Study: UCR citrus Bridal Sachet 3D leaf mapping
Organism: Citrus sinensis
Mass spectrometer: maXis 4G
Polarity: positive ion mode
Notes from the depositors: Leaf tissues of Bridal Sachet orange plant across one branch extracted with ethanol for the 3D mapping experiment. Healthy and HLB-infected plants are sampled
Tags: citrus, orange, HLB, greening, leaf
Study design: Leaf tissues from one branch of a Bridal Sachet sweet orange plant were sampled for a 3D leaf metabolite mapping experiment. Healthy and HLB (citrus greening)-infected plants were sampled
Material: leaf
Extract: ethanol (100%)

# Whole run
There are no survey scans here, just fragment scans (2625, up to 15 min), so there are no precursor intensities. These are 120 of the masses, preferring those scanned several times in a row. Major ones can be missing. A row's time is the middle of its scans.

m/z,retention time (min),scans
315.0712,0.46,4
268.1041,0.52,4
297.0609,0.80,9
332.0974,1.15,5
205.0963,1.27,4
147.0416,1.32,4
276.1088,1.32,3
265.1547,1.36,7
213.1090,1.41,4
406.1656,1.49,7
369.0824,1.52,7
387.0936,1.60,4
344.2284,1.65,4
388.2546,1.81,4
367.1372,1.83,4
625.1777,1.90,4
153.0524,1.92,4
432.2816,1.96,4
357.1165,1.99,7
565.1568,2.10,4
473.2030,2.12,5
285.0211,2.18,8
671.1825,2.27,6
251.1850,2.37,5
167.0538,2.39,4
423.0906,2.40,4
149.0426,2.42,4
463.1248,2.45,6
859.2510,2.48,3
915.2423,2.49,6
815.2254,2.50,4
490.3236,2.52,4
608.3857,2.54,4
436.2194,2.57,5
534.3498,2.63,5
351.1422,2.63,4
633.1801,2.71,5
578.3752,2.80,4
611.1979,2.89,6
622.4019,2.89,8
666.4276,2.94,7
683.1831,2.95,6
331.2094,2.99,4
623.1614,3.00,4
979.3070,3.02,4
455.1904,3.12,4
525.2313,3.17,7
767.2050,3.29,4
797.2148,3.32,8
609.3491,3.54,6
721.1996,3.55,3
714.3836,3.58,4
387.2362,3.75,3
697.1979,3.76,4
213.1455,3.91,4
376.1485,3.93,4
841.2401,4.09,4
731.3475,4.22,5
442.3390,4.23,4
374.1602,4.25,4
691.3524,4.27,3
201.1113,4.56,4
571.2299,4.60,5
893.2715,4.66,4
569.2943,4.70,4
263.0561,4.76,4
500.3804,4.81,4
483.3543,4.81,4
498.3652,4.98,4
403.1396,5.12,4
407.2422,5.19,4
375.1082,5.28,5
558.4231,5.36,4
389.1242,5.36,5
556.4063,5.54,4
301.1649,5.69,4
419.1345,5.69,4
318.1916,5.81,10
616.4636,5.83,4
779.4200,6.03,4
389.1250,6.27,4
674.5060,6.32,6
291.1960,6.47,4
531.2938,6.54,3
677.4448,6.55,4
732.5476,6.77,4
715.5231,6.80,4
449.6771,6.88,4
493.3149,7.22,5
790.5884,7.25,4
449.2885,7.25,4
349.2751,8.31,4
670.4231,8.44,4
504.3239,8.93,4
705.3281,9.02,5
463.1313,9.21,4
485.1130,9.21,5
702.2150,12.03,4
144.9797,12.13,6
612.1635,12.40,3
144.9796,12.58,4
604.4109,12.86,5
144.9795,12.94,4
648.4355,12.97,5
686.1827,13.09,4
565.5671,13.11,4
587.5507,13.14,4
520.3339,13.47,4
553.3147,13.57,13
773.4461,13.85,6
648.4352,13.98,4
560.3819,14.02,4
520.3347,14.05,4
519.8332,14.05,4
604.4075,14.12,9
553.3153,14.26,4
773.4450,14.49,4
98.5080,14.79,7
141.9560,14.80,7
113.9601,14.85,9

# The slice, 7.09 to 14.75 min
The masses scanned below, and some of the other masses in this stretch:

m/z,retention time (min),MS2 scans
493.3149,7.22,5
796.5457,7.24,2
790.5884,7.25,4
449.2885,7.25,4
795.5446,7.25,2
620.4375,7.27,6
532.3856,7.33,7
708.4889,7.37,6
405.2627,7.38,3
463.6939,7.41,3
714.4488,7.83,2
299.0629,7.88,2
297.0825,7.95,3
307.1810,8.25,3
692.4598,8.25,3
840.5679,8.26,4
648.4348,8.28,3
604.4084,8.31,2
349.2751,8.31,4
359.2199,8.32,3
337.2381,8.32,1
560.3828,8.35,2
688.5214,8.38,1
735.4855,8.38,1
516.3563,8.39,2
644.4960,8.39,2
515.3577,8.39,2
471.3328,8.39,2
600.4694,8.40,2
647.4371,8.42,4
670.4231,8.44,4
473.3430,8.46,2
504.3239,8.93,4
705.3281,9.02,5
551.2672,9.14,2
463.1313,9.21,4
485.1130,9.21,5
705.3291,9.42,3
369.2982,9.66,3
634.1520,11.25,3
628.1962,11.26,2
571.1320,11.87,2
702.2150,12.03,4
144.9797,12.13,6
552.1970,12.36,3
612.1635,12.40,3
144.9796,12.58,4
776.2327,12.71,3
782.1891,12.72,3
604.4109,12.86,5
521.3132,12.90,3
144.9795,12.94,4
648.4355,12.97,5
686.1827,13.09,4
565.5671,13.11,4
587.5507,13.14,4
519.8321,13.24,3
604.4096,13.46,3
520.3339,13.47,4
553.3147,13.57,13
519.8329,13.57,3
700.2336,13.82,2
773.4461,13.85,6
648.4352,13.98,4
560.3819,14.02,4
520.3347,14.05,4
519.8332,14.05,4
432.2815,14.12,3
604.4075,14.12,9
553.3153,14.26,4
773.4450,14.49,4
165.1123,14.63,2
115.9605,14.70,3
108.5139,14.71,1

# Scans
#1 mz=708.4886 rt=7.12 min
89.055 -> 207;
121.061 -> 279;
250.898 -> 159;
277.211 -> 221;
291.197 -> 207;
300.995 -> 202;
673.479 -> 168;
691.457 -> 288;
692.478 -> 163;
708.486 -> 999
Tentative composition C36H70NO12+. This spectrum alone may not be enough to confirm it.

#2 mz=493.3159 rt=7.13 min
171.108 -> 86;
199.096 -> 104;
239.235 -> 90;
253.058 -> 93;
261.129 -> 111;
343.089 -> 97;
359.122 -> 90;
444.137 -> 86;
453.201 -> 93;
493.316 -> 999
Tentative composition C26H46NaO7+. This ion alone may not settle the call.

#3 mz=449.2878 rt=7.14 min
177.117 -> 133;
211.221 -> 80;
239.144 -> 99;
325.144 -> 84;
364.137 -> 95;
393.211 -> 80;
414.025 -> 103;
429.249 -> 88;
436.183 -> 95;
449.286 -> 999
The ion is C24H42NaO6+. This ion alone may not settle the call.

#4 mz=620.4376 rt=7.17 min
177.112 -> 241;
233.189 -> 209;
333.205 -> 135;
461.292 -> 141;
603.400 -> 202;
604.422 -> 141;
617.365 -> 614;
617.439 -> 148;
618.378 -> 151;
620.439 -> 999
Tentative composition C32H62NO10+. This scan alone may not settle the call.

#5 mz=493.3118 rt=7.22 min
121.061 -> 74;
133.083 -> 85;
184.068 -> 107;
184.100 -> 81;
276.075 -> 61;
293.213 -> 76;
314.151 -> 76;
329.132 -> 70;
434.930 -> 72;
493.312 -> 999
Tentative composition C26H46NaO7+. This ion alone may not settle the call.

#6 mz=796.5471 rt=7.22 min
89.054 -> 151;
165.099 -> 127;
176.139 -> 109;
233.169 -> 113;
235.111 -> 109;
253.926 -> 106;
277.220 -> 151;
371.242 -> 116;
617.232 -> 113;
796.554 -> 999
Tentative composition C40H78NO14+. This scan alone may not settle the call.

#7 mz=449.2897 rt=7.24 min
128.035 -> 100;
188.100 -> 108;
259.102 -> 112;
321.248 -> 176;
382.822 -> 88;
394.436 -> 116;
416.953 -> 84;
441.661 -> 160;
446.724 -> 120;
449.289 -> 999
The ion is C24H42NaO6+. This ion alone may not settle the call.

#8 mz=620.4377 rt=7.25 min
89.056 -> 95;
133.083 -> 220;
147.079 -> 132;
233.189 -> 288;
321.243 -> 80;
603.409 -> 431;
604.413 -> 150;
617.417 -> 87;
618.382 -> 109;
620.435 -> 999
Tentative composition C32H62NO10+. (p = 0.58).
Chance of each structure for C32H58O10 [M+NH4]+: CCCCCCCCc1ccc(OCCOCCOCCOCCOCCOCCOCCOCCOCCO)cc1, p=0.32 | not listed, p=0.68
Fragment ions: m/z 620.435 C32H62NO10+ precursor | m/z 603.409 C32H59O10+ (NH3 lost) | m/z 321.243 C20H33O3+ | m/z 233.189 C16H25O+ | m/z 147.079 C10H11O+

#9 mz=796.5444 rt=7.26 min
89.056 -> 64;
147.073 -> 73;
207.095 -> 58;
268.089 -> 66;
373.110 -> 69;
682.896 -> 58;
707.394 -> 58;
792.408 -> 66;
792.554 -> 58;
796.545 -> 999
Tentative composition C40H78NO14+. This scan alone may not settle the call.

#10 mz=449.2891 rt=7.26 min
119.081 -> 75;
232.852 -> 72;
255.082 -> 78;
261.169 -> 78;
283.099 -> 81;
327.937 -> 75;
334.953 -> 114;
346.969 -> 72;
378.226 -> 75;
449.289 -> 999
The ion is C24H42NaO6+. This ion alone may not settle the call.

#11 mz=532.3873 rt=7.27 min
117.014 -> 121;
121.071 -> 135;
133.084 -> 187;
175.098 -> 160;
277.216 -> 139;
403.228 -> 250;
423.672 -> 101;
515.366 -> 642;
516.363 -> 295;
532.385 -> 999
Tentative composition C28H54NO8+. This scan alone may not settle the call.

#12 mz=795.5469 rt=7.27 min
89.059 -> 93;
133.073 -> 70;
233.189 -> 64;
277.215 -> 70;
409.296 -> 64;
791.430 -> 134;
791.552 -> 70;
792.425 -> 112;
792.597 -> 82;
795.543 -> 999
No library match. No confident formula. Small ions: 89.059 C4H9O2+. Possible markers: 89.059 (polyethylene glycol unit).

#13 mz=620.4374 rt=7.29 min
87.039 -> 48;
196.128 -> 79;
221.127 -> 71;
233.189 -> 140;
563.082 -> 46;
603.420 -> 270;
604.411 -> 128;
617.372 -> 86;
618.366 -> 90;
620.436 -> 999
The ion is C32H62NO10+. This scan alone may not settle the call.

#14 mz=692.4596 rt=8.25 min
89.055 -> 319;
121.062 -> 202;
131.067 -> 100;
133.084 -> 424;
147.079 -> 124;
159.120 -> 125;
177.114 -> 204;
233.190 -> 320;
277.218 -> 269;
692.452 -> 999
Tentative composition C36H67O12+. What was isolated is the M+1 isotope of that ion.

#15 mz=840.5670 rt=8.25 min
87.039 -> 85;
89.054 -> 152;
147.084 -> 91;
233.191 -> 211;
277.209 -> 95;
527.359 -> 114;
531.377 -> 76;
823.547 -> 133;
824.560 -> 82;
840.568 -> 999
Tentative composition C42H82NO15+. This scan alone may not settle the call.

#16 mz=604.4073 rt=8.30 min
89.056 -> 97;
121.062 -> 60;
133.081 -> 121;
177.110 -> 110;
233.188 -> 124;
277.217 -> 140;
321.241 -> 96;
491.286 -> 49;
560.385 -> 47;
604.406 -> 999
Tentative composition C28H62NO10S+. This spectrum alone may not be enough to confirm it. (p = 0.68).
Chance of each structure for C28H58O10S [M+NH4]+: CCCCCCCCCCCCCCCCOCCOCCOCCOCCOCCOCCOS(=O)(=O)O, p=0.42 | not listed, p=0.58
Fragment ions: m/z 604.406 C28H62NO10S+ precursor | m/z 321.241 C20H33O3+ | m/z 233.188 C16H25O+ | m/z 177.110 C8H17O4+

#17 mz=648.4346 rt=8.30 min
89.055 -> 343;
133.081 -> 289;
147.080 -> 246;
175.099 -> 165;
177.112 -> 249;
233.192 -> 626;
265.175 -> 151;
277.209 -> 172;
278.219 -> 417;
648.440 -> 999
Tentative composition C34H63O11+. What was isolated is the M+1 isotope of that ion.

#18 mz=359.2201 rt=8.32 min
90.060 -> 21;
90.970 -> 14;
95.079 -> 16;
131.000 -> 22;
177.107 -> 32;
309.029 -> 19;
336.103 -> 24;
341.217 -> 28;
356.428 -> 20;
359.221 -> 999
Tentative composition C20H32NaO4+. This scan alone may not settle the call.

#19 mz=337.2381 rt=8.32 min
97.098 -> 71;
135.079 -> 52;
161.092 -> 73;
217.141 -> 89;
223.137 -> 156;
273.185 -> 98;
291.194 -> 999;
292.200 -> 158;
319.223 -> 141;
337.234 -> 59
Ion C20H33O4+, likely [M+H]+ of C20H32O4; structure open. (p = 0.81).
Fragment ions: m/z 337.234 C20H33O4+ precursor | m/z 319.223 C20H31O3+ (H2O lost) | m/z 291.194 C18H27O3+ (C2H6O lost) | m/z 273.185 C18H25O2+ | m/z 217.141 C11H21O4+ | m/z 135.079 C9H11O+

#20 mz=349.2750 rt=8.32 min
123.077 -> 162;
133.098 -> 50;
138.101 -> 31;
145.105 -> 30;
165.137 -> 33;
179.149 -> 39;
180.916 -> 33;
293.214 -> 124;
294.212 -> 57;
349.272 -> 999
Tentative composition C22H37O3+. This scan alone may not settle the call.

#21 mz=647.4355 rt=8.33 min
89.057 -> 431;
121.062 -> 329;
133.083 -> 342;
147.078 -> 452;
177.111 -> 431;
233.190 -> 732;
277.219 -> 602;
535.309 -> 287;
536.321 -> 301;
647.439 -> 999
Tentative composition C34H63O11+. This scan alone may not settle the call. Some main peaks are unassigned, so the spectrum may be mixed.

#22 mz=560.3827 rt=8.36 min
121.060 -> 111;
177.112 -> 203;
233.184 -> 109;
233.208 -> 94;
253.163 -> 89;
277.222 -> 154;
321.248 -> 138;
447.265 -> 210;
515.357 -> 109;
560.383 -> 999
Tentative composition C29H54NO9+. This scan alone may not settle the call.

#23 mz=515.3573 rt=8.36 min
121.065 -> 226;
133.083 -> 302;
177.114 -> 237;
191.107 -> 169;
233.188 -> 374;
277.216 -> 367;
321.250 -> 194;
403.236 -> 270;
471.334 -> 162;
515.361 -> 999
Tentative composition C28H51O8+. This scan alone may not settle the call.

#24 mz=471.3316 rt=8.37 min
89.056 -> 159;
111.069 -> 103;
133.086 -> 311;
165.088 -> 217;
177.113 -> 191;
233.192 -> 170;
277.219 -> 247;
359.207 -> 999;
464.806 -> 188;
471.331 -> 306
Tentative composition C26H47O7+. (p = 0.61).
Chance of each structure for C26H46O7 [M+H]+: CCCCCCCCc1ccc(OCCOCCOCCOCCOCCOCCO)cc1, p=0.15 | CC(C)(C)CC(C)(C)c1ccc(OCCOCCOCCOCCOCCOCCO)cc1, p=0.08 | CCCCCCCCOCCOCCOCCOCCOCCOCCOc1ccccc1, p=0.06 | CC(C)(C)c1ccc(CCCCOCCOCCOCCOCCOCCOCCO)cc1, p=0.04 | not listed, p=0.67
Fragment ions: m/z 471.331 C26H47O7+ precursor | m/z 359.207 C18H31O7+

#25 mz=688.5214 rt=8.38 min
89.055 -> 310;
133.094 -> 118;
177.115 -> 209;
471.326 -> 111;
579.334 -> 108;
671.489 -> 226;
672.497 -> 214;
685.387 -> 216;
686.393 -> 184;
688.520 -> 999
Tentative composition C34H74NO12+. This scan alone may not settle the call.

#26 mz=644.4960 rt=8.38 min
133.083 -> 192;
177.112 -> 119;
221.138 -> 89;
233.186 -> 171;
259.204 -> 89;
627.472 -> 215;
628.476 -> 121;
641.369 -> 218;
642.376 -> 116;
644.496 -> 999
Tentative composition C32H70NO11+. This scan alone may not settle the call.

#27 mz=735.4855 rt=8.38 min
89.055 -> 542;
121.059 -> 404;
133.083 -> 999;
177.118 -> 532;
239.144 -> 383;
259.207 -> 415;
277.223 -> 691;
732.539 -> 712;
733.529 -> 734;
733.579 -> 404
Tentative composition C38H71O13+. This scan alone may not settle the call. Some main peaks are unassigned, so the spectrum may be mixed.

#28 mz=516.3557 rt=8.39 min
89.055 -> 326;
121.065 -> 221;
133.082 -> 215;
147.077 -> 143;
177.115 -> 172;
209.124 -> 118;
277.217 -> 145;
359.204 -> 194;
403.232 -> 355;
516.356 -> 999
Tentative composition C28H51O8+. What was isolated is the M+1 isotope of that ion.

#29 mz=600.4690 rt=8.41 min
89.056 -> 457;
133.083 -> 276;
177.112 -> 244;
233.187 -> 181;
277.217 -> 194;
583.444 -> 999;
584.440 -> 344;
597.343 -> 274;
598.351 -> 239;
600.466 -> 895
Tentative composition C30H66NO10+. (p = 0.89).
Fragment ions: m/z 600.466 C30H66NO10+ precursor | m/z 584.440 C29H62NO10+ (CH4 lost) | m/z 583.444 C30H63O10+ (NH3 lost) | m/z 277.217 C18H29O2+ | m/z 233.187 C16H25O+ | m/z 177.112 C8H17O4+

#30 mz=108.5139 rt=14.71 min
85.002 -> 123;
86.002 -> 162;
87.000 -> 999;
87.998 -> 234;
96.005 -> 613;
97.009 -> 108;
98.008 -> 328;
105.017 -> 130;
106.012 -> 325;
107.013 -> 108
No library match. No confident formula.

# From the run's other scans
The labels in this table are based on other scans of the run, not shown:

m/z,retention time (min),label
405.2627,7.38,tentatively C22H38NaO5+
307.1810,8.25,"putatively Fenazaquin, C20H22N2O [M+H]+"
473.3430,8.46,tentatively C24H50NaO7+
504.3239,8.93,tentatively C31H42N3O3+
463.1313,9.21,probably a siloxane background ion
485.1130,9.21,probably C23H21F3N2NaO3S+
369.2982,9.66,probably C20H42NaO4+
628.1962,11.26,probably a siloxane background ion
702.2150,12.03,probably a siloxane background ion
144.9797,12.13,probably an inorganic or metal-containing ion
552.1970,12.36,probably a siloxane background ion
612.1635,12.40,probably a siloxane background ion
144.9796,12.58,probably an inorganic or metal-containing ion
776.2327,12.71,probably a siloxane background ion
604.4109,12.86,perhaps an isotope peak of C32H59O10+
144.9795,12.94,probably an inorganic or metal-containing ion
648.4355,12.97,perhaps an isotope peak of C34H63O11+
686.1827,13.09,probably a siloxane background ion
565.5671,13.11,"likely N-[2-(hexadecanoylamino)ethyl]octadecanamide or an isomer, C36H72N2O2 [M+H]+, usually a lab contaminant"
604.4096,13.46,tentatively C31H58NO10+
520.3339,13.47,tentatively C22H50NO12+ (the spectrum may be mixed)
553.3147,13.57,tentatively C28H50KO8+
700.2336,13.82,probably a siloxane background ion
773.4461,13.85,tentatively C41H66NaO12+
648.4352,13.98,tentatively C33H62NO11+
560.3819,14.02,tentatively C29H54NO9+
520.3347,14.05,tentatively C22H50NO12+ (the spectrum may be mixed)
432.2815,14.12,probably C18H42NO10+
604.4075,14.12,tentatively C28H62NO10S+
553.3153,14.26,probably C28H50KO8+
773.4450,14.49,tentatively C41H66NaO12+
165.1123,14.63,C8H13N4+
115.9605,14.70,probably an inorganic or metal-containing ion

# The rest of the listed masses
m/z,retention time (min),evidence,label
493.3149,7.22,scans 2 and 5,tentatively C26H46NaO7+
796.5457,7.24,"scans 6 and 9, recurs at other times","tentatively C40H78NO14+ (perhaps background, or a peak's tail)"
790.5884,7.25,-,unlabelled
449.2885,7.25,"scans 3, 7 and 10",probably C24H42NaO6+
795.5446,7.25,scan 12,unlabelled
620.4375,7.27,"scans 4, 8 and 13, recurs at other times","tentatively C32H62NO10+ (perhaps background, or a peak's tail)"
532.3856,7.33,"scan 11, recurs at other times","tentatively C28H54NO8+ (perhaps background, or a peak's tail)"
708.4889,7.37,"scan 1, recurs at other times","tentatively C36H70NO12+ (perhaps background, or a peak's tail)"
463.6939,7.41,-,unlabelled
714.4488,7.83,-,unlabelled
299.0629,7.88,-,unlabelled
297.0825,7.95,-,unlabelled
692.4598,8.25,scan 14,"perhaps an isotope peak of C36H67O12+, in a PEG-type series, so probably a contaminant"
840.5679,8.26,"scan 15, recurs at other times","tentatively C42H82NO15+ (perhaps background, or a peak's tail)"
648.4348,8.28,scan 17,"perhaps an isotope peak of C34H63O11+, in a PEG-type series, so probably a contaminant"
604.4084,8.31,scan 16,"tentatively C28H62NO10S+, in a PEG-type series, so probably a contaminant"
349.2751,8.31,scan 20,tentatively C22H37O3+
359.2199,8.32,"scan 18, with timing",probably [M+Na]+ of the molecule that gives 337.2381 (C20H32O4)
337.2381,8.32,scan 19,probably C20H32O4 [M+H]+
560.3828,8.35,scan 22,"tentatively C29H54NO9+, in a PEG-type series, so probably a contaminant"
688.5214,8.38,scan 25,"tentatively C34H74NO12+, in a PEG-type series, so probably a contaminant"
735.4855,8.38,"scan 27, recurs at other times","tentatively C38H71O13+ (the spectrum may be mixed) (perhaps background, or a peak's tail)"
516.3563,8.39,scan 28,"perhaps an isotope peak of C28H51O8+, in a PEG-type series, so probably a contaminant"
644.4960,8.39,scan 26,"tentatively C32H70NO11+, in a PEG-type series, so probably a contaminant"
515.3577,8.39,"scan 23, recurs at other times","tentatively C28H51O8+ (perhaps background, or a peak's tail)"
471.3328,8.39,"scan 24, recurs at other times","tentatively C26H47O7+ (perhaps background, or a peak's tail)"
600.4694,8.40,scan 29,"tentatively C30H66NO10+, in a PEG-type series, so probably a contaminant"
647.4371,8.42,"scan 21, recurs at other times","tentatively C34H63O11+ (the spectrum may be mixed) (perhaps background, or a peak's tail)"
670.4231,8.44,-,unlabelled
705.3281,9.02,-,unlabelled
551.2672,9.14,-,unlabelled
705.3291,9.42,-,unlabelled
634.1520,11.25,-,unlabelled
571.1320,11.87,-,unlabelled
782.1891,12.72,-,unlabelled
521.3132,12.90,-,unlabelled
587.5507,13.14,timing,"probably [M+Na]+ of the molecule that gives 565.5671 (likely N-[2-(hexadecanoylamino)ethyl]octadecanamide or an isomer), usually a lab contaminant"
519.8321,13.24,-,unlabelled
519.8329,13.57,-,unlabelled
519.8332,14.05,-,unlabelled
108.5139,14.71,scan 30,unlabelled

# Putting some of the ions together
- At 8.32 min, 2 masses probably come from one molecule, C20H32O4: 337.2381 [M+H]+ and 359.2199 [M+Na]+.
- At 13.11 min, 2 masses probably come from one molecule, likely N-[2-(hexadecanoylamino)ethyl]octadecanamide or an isomer (C36H72N2O2), usually a lab contaminant: 565.5671 [M+H]+ and 587.5507 [M+Na]+.